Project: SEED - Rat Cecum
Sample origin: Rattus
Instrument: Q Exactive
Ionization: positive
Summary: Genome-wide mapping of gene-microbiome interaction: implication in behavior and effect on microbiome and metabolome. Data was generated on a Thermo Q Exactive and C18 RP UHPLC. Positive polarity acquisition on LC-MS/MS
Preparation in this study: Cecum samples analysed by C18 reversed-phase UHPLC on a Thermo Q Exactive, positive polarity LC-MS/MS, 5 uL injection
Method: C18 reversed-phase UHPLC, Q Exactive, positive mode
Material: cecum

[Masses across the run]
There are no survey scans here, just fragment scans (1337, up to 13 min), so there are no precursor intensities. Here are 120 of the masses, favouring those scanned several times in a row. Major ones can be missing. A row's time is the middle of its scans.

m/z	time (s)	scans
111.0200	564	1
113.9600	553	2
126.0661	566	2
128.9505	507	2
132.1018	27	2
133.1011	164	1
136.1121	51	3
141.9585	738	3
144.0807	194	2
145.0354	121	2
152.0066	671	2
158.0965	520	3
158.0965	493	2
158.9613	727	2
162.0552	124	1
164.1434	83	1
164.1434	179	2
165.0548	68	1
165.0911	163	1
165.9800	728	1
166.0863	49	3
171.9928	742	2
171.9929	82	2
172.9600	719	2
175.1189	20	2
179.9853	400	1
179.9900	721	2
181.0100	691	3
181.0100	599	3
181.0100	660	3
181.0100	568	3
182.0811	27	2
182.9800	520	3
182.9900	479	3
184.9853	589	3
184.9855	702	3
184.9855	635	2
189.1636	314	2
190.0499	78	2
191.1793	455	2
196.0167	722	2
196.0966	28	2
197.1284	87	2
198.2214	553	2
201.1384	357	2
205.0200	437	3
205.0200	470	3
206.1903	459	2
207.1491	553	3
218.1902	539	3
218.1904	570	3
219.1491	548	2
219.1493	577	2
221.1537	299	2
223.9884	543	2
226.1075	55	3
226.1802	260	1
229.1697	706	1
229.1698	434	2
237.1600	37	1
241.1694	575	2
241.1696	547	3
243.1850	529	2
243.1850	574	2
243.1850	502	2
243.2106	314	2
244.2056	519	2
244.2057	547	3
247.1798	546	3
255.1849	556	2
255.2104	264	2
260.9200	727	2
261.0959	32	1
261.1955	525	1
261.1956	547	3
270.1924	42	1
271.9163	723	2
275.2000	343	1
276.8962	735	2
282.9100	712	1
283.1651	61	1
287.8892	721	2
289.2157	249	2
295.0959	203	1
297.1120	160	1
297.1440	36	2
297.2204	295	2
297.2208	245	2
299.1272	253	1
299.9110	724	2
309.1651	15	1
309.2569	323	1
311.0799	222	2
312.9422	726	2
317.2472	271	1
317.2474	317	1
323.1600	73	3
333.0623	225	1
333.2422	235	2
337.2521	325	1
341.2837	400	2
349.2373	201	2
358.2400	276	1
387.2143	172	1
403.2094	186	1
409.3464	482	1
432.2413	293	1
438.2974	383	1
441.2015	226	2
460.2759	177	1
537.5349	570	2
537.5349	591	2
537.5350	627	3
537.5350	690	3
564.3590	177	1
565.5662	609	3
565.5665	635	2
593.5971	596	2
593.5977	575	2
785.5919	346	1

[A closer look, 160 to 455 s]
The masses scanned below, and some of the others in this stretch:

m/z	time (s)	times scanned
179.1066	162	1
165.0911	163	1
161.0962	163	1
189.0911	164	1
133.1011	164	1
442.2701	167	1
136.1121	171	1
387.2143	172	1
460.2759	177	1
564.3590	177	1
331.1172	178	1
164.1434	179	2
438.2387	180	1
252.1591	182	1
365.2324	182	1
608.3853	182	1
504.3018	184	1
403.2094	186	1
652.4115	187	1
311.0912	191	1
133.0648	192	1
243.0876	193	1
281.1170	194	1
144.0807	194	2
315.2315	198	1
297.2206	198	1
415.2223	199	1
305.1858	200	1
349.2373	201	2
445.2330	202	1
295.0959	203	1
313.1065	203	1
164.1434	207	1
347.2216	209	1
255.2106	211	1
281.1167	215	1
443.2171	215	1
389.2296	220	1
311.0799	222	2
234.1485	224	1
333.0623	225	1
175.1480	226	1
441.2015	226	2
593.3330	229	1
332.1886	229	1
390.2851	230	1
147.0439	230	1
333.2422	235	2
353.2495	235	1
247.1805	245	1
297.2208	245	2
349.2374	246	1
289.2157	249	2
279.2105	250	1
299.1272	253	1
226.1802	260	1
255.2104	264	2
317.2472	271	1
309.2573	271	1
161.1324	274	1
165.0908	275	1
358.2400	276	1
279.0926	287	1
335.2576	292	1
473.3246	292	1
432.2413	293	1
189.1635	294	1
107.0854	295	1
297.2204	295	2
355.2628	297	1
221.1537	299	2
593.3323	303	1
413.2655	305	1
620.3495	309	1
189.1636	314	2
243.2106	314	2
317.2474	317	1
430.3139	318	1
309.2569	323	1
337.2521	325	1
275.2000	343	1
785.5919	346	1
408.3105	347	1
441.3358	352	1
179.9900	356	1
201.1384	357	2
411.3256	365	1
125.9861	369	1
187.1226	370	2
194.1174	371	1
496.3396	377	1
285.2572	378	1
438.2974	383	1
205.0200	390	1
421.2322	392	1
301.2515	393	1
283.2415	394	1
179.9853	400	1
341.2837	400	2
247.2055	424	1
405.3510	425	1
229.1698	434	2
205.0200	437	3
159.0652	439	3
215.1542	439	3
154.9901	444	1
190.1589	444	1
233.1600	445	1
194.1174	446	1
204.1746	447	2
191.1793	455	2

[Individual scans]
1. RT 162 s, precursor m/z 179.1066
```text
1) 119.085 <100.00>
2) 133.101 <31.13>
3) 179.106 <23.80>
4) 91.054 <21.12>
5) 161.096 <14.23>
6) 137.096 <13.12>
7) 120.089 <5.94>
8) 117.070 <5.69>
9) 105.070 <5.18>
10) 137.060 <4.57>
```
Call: Level 3: related to the [M+H-H2O]+ ion of 3-hydroxy-4,6-nonadienoic acid, CCC=CC=CC(O)CC(=O)O, with +C2H2 (+26.0157 Da). That gives C11H15O2+. Most simply C2H2 more (two carbons and a double bond), position undetermined. Treat the relationship as a lead only.
Peak assignments:
- 91.054 C7H7+ (loss of C4H8O2)
- 105.070 C8H9+ (loss of C3H6O2)
- 117.070 C9H9+ (loss of C2H6O2)
- 119.085 C9H11+ (loss of C2H4O2)
- 133.101 C10H13+ (loss of CH2O2)
- 137.060 C8H9O2+ (loss of C3H6)
- 137.096 C9H13O+ (loss of C2H2O)
- 161.096 C11H13O+ (loss of H2O)
- 179.106 precursor

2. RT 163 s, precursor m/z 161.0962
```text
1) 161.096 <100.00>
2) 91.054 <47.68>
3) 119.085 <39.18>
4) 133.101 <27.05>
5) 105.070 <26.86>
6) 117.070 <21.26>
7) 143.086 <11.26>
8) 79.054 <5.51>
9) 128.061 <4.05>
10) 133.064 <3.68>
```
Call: The ion is C11H13O+.
Peak assignments:
- 79.054 C6H7+ (loss of C5H6O)
- 91.054 C7H7+ (loss of C4H6O)
- 105.070 C8H9+ (loss of C3H4O)
- 117.070 C9H9+ (loss of C2H4O)
- 119.085 C9H11+ (loss of C2H2O)
- 133.064 C9H9O+ (loss of C2H4)
- 133.101 C10H13+ (loss of CO)
- 143.086 C11H11+ (loss of H2O)
- 161.096 precursor

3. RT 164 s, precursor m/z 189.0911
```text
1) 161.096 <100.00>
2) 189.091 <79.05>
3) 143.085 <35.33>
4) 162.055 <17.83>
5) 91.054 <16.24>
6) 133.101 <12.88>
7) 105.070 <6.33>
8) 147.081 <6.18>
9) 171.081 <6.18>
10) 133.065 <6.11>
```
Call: The ion is C12H13O2+.
Peak assignments:
- 91.054 C7H7+ (loss of C5H6O2)
- 105.070 C8H9+ (loss of C4H4O2)
- 133.065 C9H9O+ (loss of C3H4O)
- 133.101 C10H13+ (loss of C2O2)
- 143.085 C11H11+ (loss of CH2O2)
- 147.081 C10H11O+ (loss of C2H2O)
- 161.096 C11H13O+ (loss of CO)
- 171.081 C12H11O+ (loss of H2O)
- 189.091 precursor

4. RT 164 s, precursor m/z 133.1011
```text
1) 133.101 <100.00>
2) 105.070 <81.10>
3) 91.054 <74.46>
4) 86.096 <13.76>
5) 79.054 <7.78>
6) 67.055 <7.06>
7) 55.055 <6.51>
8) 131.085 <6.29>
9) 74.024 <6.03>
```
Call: Formula only (level 4): ion C10H13+; adduct uncertain.
Peak assignments:
- 55.055 C4H7+ (loss of C6H6)
- 67.055 C5H7+ (loss of C5H6)
- 79.054 C6H7+ (loss of C4H6)
- 91.054 C7H7+ (loss of C3H6)
- 105.070 C8H9+ (loss of C2H4)
- 133.101 precursor

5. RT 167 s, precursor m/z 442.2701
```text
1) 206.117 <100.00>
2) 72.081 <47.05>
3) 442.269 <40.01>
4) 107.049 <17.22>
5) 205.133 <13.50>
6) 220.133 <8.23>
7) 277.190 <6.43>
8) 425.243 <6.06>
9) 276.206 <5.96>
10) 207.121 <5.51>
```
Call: Likely formula C25H35N3O4 ([M+H]+, ion C25H36N3O4+). Class: Phenols.
Possible structures for C25H35N3O4 [M+H]+ (probability):
- 17% NCCCCN(CCCNC(=O)CCc1ccc(O)cc1)C(=O)CCc1ccc(O)cc1 (in silico)
- 3% O=C(CCc1ccc(O)cc1)NCCCCNCCCNC(=O)CCc1ccc(O)cc1 (in silico)
- 80% not listed
Peak assignments:
- 72.081 C4H10N+
- 107.049 C7H7O+
- 205.133 C12H17N2O+
- 206.117 C12H16NO2+
- 220.133 C13H18NO2+
- 276.206 C16H26N3O+
- 277.190 C16H25N2O2+
- 425.243 C25H33N2O4+ (loss of NH3)
- 442.269 precursor

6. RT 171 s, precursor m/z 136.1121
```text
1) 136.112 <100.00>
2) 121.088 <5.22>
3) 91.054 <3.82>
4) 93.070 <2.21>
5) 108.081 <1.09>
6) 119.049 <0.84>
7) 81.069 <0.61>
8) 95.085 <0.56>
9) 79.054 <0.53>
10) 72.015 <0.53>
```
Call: The ion is C9H14N+.
Peak assignments:
- 79.054 C6H7+ (loss of C3H7N)
- 81.069 C6H9+ (loss of C3H5N)
- 91.054 C7H7+ (loss of C2H7N)
- 93.070 C7H9+ (loss of C2H5N)
- 95.085 C7H11+ (loss of C2H3N)
- 108.081 C7H10N+ (loss of C2H4)
- 121.088 C8H11N+•
- 136.112 precursor

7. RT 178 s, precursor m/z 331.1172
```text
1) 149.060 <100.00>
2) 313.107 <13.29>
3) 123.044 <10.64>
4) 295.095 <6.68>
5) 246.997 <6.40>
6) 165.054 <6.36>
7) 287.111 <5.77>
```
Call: Likely formula C18H18O6 ([M+H]+, ion C18H19O6+). Class: Furanoid lignans.
Possible structures for C18H18O6 [M+H]+ (probability):
- 13% 3,4-bis[(3,4-dihydroxyphenyl)methyl]oxolan-2-one, O=C1OCC(Cc2ccc(O)c(O)c2)C1Cc1ccc(O)c(O)c1
- 6% O=C1OCC(Cc2cc(O)cc(O)c2)C1Cc1cc(O)cc(O)c1 (in silico)
- 81% not listed
Peak assignments:
- 123.044 C7H7O2+
- 149.060 C9H9O2+
- 165.054 C9H9O3+
- 313.107 C18H17O5+ (loss of H2O)

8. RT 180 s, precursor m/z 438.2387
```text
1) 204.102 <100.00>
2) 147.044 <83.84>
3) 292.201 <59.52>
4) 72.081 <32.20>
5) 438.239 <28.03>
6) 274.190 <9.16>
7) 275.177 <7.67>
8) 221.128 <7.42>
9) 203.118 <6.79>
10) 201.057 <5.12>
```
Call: Level 3: C25H31N3O4 | [M+H]+ | Dicoumaroyl Spermidine or isomer | O=C(C=Cc1ccc(O)cc1)NCCCCNCCCNC(=O)C=Cc1ccc(O)cc1. Class: Benzenoids / Benzene and substituted derivatives.
Peak assignments:
- 72.081 C4H10N+
- 147.044 C9H7O2+
- 203.118 C12H15N2O+
- 204.102 C12H14NO2+
- 221.128 C12H17N2O2+
- 292.201 C16H26N3O2+
- 438.239 precursor

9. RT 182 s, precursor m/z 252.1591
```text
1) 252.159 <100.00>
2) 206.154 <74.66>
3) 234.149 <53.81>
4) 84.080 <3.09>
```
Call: Likely formula C14H21NO3 ([M+H]+, ion C14H22NO3+).
Possible structures for C14H21NO3 [M+H]+ (probability):
- 4% 3-(4-hydroxyphenyl)-2-(pentylamino)propanoic acid, CCCCCNC(Cc1ccc(O)cc1)C(=O)O
- 4% O=C(O)CCCC(=O)N1CCCC2CCCC=C21
- 4% 2-[(2-hydroxy-2-phenylethyl)amino]-4-methylpentanoic acid, CC(C)CC(NCC(O)c1ccccc1)C(=O)O
- 3% CC(C)C(NCC(O)Cc1ccccc1)C(=O)O (in silico)
- 85% not listed
Peak assignments:
- 84.080 C5H10N+
- 206.154 C13H20NO+ (loss of CH2O2)
- 234.149 C14H20NO2+ (loss of H2O)
- 252.159 precursor

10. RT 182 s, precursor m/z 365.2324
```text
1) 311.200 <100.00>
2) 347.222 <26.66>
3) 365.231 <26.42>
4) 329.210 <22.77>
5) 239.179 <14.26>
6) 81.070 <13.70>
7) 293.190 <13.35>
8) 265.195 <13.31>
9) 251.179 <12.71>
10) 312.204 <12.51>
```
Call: Level 3: related to the [M+H]+ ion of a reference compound, CC(CCC(=O)O)C1CCC2C3C(=O)C(O)C4CC(O)CCC4(C)C3CCC12C, with -C3H6 (-42.0470 Da). So [M+H]+ of C21H32O5. The link is tentative.
Peak assignments:
- 81.070 C6H9+
- 239.179 C18H23+
- 251.179 C19H23+
- 265.195 C20H25+
- 293.190 C21H25O+
- 311.200 C21H27O2+ (loss of 3 H2O)
- 329.210 C21H29O3+ (loss of 2 H2O)
- 347.222 C21H31O4+ (loss of H2O)
- 365.231 precursor

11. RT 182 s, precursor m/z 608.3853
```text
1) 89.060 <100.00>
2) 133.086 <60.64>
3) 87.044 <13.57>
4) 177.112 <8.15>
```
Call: Best structure, with high confidence: HO-PEG13-OH, OCCOCCOCCOCCOCCOCCOCCOCCOCCOCCOCCOCCOCCO (C26H54O14, [M+NH4]+). Class: Organooxygen compounds.
Possible structures for C26H54O14 [M+NH4]+ (probability):
- 96% HO-PEG13-OH, OCCOCCOCCOCCOCCOCCOCCOCCOCCOCCOCCOCCOCCO
- 4% not listed
Peak assignments:
- 87.044 C4H7O2+
- 89.060 C4H9O2+ (*CCOCCO)
- 133.086 C6H13O3+ (*CCOCCOCCO)
- 177.112 C8H17O4+ (*CCOCCOCCOCCO)

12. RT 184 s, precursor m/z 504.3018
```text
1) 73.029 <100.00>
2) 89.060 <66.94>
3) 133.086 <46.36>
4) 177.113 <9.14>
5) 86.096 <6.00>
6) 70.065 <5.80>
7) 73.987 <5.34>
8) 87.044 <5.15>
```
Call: Likely formula C21H42O12 ([M+NH4]+, ion C21H46NO12+). Class: Carboxylic acids and derivatives.
Peak assignments:
- 73.029 C3H5O2+
- 87.044 C4H7O2+
- 89.060 C4H9O2+
- 133.086 C6H13O3+
- 177.113 C8H17O4+

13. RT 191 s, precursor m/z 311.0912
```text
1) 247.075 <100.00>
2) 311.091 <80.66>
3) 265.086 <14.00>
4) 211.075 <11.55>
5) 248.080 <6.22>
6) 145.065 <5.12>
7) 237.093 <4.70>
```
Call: The ion is C18H15O5+.
Peak assignments:
- 145.065 C10H9O+
- 211.075 C14H11O2+
- 247.075 C17H11O2+ (loss of CH2O2 + H2O)
- 265.086 C17H13O3+ (loss of CH2O2)
- 311.091 precursor

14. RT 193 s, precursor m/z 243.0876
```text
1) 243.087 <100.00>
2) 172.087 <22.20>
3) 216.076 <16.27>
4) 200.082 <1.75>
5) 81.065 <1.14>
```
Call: Best structure, with high confidence: lumichrome, Cc1cc2nc3[nH]c(=O)[nH]c(=O)c3nc2cc1C (C12H10N4O2, [M+H]+). Class: Pteridines and derivatives.
Possible structures for C12H10N4O2 [M+H]+ (probability):
- 94% lumichrome, Cc1cc2nc3[nH]c(=O)[nH]c(=O)c3nc2cc1C
- 6% not listed
Peak assignments:
- 172.087 C10H10N3+ (loss of C2HNO2)
- 200.082 C11H10N3O+ (loss of HNCO)
- 216.076 C11H10N3O2+ (loss of HCN)
- 243.087 precursor

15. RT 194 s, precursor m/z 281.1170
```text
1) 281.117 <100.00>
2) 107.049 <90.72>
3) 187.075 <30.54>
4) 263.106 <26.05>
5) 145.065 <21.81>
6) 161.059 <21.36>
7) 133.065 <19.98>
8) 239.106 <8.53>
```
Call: The ion is C18H17O3+.
Peak assignments:
- 107.049 C7H7O+
- 133.065 C9H9O+
- 145.065 C10H9O+
- 161.059 C10H9O2+
- 187.075 C12H11O2+ (loss of C6H6O)
- 239.106 C16H15O2+ (loss of C2H2O)
- 263.106 C18H15O2+ (loss of H2O)
- 281.117 precursor

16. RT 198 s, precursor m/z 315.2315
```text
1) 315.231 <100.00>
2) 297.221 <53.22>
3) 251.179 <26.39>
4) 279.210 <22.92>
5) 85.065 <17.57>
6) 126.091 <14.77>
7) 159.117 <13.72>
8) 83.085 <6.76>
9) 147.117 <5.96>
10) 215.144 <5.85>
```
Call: The ion is C21H31O2+. Class: Steroids and steroid derivatives.
Peak assignments:
- 83.085 C6H11+
- 85.065 C5H9O+
- 147.117 C11H15+
- 159.117 C12H15+
- 215.144 C15H19O+
- 251.179 C19H23+
- 279.210 C21H27+ (loss of 2 H2O)
- 297.221 C21H29O+ (loss of H2O)
- 315.231 precursor

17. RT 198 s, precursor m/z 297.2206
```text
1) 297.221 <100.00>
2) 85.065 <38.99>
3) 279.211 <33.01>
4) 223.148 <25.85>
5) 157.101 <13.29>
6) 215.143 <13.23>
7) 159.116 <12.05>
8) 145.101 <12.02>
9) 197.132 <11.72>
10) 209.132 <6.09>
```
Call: The ion is C21H29O+. Class: Steroids and steroid derivatives.
Peak assignments:
- 85.065 C5H9O+
- 145.101 C11H13+
- 157.101 C12H13+
- 159.116 C12H15+
- 197.132 C15H17+
- 209.132 C16H17+ (loss of C5H12O)
- 215.143 C15H19O+ (loss of C6H10)
- 223.148 C17H19+ (loss of C4H10O)
- 279.211 C21H27+ (loss of H2O)
- 297.221 precursor

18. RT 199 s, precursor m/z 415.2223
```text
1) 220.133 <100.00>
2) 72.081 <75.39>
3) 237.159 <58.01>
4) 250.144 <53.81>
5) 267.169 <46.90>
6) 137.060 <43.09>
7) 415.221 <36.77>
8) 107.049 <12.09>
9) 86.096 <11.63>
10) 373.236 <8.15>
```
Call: Likely formula C23H30N2O5 ([M+H]+, ion C23H31N2O5+). Class: Phenols.
Possible structures for C23H30N2O5 [M+H]+ (probability):
- 20% COc1cc(CCC(=O)NCCCCNC(=O)CCc2ccc(O)cc2)ccc1O (in silico)
- 80% not listed
Peak assignments:
- 72.081 C4H10N+
- 86.096 C5H12N+
- 107.049 C7H7O+
- 137.060 C8H9O2+
- 220.133 C13H18NO2+
- 237.159 C13H21N2O2+
- 250.144 C14H20NO3+
- 415.221 precursor

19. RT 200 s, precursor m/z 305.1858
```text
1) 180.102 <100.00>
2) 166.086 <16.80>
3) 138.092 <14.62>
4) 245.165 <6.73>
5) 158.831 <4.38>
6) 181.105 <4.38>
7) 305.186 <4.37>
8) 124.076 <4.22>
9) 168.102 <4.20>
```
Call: The ion is C17H25N2O3+.
Peak assignments:
- 124.076 C7H10NO+
- 138.092 C8H12NO+
- 166.086 C9H12NO2+
- 168.102 C9H14NO2+
- 180.102 C10H14NO2+
- 245.165 C15H21N2O+ (loss of C2H4O2)
- 305.186 precursor

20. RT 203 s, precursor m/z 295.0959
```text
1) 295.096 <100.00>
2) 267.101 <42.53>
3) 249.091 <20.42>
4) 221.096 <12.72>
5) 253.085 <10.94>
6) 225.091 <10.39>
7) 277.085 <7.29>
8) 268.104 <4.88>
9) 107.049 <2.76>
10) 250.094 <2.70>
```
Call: The ion is C18H15O4+.
Peak assignments:
- 107.049 C7H7O+
- 221.096 C16H13O+ (loss of C2H2O3)
- 225.091 C15H13O2+ (loss of C3H2O2)
- 249.091 C17H13O2+ (loss of CH2O2)
- 253.085 C16H13O3+ (loss of C2H2O)
- 267.101 C17H15O3+ (loss of CO)
- 277.085 C18H13O3+ (loss of H2O)
- 295.096 precursor

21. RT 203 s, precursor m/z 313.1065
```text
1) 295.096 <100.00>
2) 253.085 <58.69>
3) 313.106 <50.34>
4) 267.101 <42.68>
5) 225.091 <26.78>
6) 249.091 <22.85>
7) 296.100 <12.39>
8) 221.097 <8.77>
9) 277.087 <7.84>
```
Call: Likely formula C18H16O5 ([M+H]+, ion C18H17O5+).
Peak assignments:
- 225.091 C15H13O2+ (loss of C3H4O3)
- 249.091 C17H13O2+ (loss of CH2O2 + H2O)
- 253.085 C16H13O3+ (loss of C2H4O2)
- 267.101 C17H15O3+ (loss of CH2O2)
- 277.087 C18H13O3+ (loss of 2 H2O)
- 295.096 C18H15O4+ (loss of H2O)
- 313.106 precursor

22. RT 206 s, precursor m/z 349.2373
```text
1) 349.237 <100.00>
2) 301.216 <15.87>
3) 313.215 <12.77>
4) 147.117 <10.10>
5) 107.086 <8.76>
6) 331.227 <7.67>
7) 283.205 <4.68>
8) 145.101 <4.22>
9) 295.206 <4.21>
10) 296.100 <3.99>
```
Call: The ion is C21H33O4+.
Peak assignments:
- 107.086 C8H11+
- 145.101 C11H13+
- 147.117 C11H15+
- 283.205 C20H27O+
- 295.206 C21H27O+ (loss of 3 H2O)
- 301.216 C20H29O2+ (loss of CH4O2)
- 313.215 C21H29O2+ (loss of 2 H2O)
- 331.227 C21H31O3+ (loss of H2O)
- 349.237 precursor

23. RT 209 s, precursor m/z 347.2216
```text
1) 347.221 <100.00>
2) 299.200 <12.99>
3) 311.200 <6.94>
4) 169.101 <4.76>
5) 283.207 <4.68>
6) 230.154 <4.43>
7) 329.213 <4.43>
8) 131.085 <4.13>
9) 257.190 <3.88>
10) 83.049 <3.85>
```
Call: The ion is C21H31O4+.
Peak assignments:
- 83.049 C5H7O+
- 131.085 C10H11+
- 169.101 C13H13+
- 257.190 C18H25O+ (loss of C3H6O3)
- 283.207 C20H27O+ (loss of CH2O2 + H2O)
- 299.200 C20H27O2+ (loss of CH4O2)
- 311.200 C21H27O2+ (loss of 2 H2O)
- 347.221 precursor

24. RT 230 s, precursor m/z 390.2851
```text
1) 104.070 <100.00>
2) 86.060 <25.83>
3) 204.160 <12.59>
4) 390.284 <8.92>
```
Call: Precursor ion composition C20H40NO6+; no structure assigned.
Peak assignments:
- 86.060 C4H8NO+
- 104.070 C4H10NO2+
- 204.160 C10H22NO3+
- 390.284 precursor

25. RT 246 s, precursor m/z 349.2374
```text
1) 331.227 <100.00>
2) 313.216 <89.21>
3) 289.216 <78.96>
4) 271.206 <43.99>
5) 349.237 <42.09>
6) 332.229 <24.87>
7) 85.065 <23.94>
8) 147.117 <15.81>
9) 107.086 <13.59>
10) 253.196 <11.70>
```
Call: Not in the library, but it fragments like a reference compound (C=CC1(C)CC(O)C2(CCC3C(C)(C(=O)O)CCCC3(C)C2=O)C1) offset by +14.0157 = +CH2. That gives C21H32O4 ([M+H]+). The scaffold is a hypothesis.
Peak assignments:
- 107.086 C8H11+
- 147.117 C11H15+
- 253.196 C19H25+
- 271.206 C19H27O+ (loss of C2H6O3)
- 289.216 C19H29O2+ (loss of C2H4O2)
- 313.216 C21H29O2+ (loss of 2 H2O)
- 331.227 C21H31O3+ (loss of H2O)
- 349.237 precursor

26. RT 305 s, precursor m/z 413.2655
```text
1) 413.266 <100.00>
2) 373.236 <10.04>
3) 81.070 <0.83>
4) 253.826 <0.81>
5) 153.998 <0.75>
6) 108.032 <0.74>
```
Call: The ion is C24H38NaO4+.
Possible structures for C24H38O4 [M+Na]+ (probability):
- 27% C=CCOC(=O)C1(C)CCCC2(C)C1CCC13CC(C)(CCC21)C(O)C3CO
- 73% not listed
Peak assignments:
- 81.070 C6H9+
- 373.236 C21H34NaO4+ (loss of C3H4)
- 413.266 precursor

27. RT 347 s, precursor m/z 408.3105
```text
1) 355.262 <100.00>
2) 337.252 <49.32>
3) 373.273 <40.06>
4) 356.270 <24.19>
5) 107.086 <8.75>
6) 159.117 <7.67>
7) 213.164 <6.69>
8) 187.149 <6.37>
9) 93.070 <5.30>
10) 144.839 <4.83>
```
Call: The ion is C24H42NO4+. Class: Steroids and steroid derivatives.
Peak assignments:
- 93.070 C7H9+
- 107.086 C8H11+
- 159.117 C12H15+
- 213.164 C16H21+
- 337.252 C24H33O+
- 355.262 C24H35O2+ (loss of 2 H2O + NH3)
- 356.270 C24H36O2+•
- 373.273 C24H37O3+ (loss of H2O + NH3)

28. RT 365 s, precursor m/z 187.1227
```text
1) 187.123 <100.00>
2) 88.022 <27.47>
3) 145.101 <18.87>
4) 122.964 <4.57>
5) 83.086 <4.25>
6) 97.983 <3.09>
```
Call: The ion is C12H15N2+. A better scan would help confirm this.

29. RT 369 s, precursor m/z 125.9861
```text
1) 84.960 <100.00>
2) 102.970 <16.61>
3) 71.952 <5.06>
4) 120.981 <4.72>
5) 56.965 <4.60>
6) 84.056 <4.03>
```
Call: Likely calcium adduct ion: CaC3H4NO2+.

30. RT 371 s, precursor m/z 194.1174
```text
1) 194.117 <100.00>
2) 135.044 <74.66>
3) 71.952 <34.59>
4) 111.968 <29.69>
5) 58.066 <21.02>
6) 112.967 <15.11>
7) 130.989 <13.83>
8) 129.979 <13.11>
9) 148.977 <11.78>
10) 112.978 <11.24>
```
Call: Likely formula C11H16NO2 ([M]+, ion C11H16NO2+).

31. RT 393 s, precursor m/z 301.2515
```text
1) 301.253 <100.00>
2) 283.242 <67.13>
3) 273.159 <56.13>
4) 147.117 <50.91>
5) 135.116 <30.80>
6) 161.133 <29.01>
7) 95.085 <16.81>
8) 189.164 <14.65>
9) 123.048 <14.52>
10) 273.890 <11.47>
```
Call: The ion is C21H33O+.
Peak assignments:
- 95.085 C7H11+
- 135.116 C10H15+
- 147.117 C11H15+
- 161.133 C12H17+
- 189.164 C14H21+
- 283.242 C21H31+ (loss of H2O)
- 301.253 precursor

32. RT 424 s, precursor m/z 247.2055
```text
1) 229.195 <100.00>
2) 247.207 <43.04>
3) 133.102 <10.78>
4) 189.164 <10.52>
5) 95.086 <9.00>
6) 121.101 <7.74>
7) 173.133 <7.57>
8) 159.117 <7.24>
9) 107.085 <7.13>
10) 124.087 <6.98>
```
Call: The ion is C17H27O+.
Peak assignments:
- 95.086 C7H11+
- 107.085 C8H11+
- 121.101 C9H13+
- 133.102 C10H13+
- 159.117 C12H15+ (loss of C5H12O)
- 173.133 C13H17+ (loss of C4H10O)
- 189.164 C14H21+ (loss of C3H6O)
- 229.195 C17H25+ (loss of H2O)
- 247.207 precursor

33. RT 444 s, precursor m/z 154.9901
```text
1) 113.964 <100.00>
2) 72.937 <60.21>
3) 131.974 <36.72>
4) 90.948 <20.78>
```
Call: Reads as inorganic or metal-containing ion.

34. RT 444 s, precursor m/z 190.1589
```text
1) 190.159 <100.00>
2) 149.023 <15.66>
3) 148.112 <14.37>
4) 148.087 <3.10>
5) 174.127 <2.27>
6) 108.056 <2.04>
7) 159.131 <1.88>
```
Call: The ion is C13H20N+.

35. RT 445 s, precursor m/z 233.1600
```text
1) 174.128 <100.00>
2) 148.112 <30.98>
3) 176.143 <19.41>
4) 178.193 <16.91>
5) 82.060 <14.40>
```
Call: Unknown.

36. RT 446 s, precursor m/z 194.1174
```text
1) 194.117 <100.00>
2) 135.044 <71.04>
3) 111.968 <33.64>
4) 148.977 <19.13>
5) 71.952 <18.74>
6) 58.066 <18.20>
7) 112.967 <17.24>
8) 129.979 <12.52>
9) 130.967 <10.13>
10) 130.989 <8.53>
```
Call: Likely formula C11H16NO2 ([M]+, ion C11H16NO2+).

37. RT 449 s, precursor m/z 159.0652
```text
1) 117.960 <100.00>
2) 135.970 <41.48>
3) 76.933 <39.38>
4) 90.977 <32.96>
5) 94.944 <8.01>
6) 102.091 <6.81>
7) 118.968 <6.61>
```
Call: Reads as inorganic or metal-containing ion.

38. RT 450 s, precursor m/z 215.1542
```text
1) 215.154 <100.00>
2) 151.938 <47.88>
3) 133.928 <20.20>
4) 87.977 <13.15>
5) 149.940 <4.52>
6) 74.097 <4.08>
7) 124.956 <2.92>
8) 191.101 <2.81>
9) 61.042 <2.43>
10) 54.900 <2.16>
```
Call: Reads as inorganic or metal-containing ion.

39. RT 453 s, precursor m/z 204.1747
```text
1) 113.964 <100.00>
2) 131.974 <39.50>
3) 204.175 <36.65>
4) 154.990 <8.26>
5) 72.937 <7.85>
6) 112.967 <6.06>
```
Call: Best ion formula, uncertain: C14H22N+. This ion alone may not settle the call. Some main peaks are unassigned, so the spectrum may be mixed.

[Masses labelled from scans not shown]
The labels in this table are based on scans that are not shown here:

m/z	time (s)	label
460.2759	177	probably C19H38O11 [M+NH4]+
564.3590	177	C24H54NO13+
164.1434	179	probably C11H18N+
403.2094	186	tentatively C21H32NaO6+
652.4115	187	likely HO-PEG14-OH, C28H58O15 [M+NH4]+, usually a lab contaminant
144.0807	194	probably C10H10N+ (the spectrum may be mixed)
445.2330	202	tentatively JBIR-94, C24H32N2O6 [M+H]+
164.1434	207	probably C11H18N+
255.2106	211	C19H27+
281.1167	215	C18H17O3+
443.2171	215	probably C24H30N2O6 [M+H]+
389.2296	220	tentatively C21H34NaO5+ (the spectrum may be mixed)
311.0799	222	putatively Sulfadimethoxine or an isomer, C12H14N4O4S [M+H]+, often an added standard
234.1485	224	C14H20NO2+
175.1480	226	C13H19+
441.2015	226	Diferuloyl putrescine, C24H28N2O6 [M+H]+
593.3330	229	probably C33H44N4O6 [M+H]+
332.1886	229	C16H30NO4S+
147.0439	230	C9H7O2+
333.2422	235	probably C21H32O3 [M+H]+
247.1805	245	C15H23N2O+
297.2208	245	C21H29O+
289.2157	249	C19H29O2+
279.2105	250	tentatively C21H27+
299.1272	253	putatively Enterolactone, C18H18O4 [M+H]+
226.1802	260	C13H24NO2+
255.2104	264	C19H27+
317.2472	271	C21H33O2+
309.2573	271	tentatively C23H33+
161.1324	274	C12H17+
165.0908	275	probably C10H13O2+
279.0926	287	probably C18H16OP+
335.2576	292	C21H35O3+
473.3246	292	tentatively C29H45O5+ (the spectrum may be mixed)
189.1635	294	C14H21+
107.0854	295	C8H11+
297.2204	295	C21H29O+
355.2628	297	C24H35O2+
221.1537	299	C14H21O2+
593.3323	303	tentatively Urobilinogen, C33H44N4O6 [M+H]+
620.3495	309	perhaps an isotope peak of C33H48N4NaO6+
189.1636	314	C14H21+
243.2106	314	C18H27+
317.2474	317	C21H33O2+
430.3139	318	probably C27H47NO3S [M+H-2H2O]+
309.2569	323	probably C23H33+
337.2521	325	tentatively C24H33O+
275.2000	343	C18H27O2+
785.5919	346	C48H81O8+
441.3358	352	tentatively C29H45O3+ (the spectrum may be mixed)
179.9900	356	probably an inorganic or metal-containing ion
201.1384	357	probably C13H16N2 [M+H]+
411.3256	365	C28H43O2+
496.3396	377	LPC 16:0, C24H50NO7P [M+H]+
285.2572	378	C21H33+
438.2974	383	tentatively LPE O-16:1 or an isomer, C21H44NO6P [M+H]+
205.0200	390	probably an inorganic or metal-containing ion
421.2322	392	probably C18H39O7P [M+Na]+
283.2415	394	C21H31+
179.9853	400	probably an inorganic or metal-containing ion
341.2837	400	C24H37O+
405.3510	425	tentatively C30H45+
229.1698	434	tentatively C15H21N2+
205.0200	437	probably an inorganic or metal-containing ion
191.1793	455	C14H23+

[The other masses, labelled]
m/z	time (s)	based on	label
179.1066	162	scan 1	C11H15O2+
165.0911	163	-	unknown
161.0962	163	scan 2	C11H13O+
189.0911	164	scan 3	C12H13O2+
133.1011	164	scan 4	C10H13+
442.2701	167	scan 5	probably C25H35N3O4 [M+H]+
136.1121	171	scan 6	C9H14N+
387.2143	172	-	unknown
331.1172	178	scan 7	probably C18H18O6 [M+H]+
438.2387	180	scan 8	tentatively Dicoumaroyl Spermidine or an isomer, C25H31N3O4 [M+H]+
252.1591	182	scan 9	probably C14H21NO3 [M+H]+
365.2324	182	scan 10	probably C21H32O5 [M+H]+
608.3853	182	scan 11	HO-PEG13-OH, C26H54O14 [M+NH4]+, usually a lab contaminant
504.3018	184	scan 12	probably C21H42O12 [M+NH4]+
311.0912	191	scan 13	C18H15O5+
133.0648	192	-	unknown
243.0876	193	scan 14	lumichrome, C12H10N4O2 [M+H]+
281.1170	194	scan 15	C18H17O3+
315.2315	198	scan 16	C21H31O2+
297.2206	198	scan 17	C21H29O+
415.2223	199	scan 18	probably C23H30N2O5 [M+H]+
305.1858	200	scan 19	C17H25N2O3+
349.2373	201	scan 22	C21H33O4+
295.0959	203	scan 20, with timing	probably [M+H-H2O]+ of the molecule that gives 313.1065 (C18H16O5)
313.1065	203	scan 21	probably C18H16O5 [M+H]+
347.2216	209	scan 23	C21H31O4+
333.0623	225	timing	probably [M+Na]+ of the molecule that gives 311.0799 (putatively Sulfadimethoxine or an isomer), often an added standard
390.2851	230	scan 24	C20H40NO6+
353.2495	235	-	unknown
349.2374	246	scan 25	probably C21H32O4 [M+H]+
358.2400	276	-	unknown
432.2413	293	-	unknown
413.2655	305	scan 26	C24H38NaO4+
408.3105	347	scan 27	C24H42NO4+
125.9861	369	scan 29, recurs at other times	probably a calcium adduct ion (perhaps background, or a peak's tail)
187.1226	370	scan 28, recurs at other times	probably C12H15N2+ (perhaps background, or a peak's tail)
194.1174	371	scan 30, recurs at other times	probably C11H16NO2 [M]+ (perhaps background, or a peak's tail)
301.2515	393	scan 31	C21H33O+
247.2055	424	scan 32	C17H27O+
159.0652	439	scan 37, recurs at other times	probably an inorganic or metal-containing ion (perhaps background, or a peak's tail)
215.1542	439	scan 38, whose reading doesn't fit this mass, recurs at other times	unknown (perhaps background, or a peak's tail)
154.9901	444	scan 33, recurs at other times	probably an inorganic or metal-containing ion (perhaps background, or a peak's tail)
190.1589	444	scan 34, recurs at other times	probably C13H20N+ (perhaps background, or a peak's tail)
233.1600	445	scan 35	unknown
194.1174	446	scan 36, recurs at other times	probably C11H16NO2 [M]+ (perhaps background, or a peak's tail)
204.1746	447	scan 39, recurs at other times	tentatively C14H22N+ (the spectrum may be mixed) (perhaps background, or a peak's tail)

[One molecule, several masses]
- At 203 s, 2 masses probably come from one molecule, C18H16O5: 313.1065 [M+H]+ and 295.0959 [M+H-H2O]+.
- At 222 s, 2 masses probably come from one molecule, putatively Sulfadimethoxine or an isomer (C12H14N4O4S), often an added standard: 311.0799 [M+H]+ and 333.0623 [M+Na]+.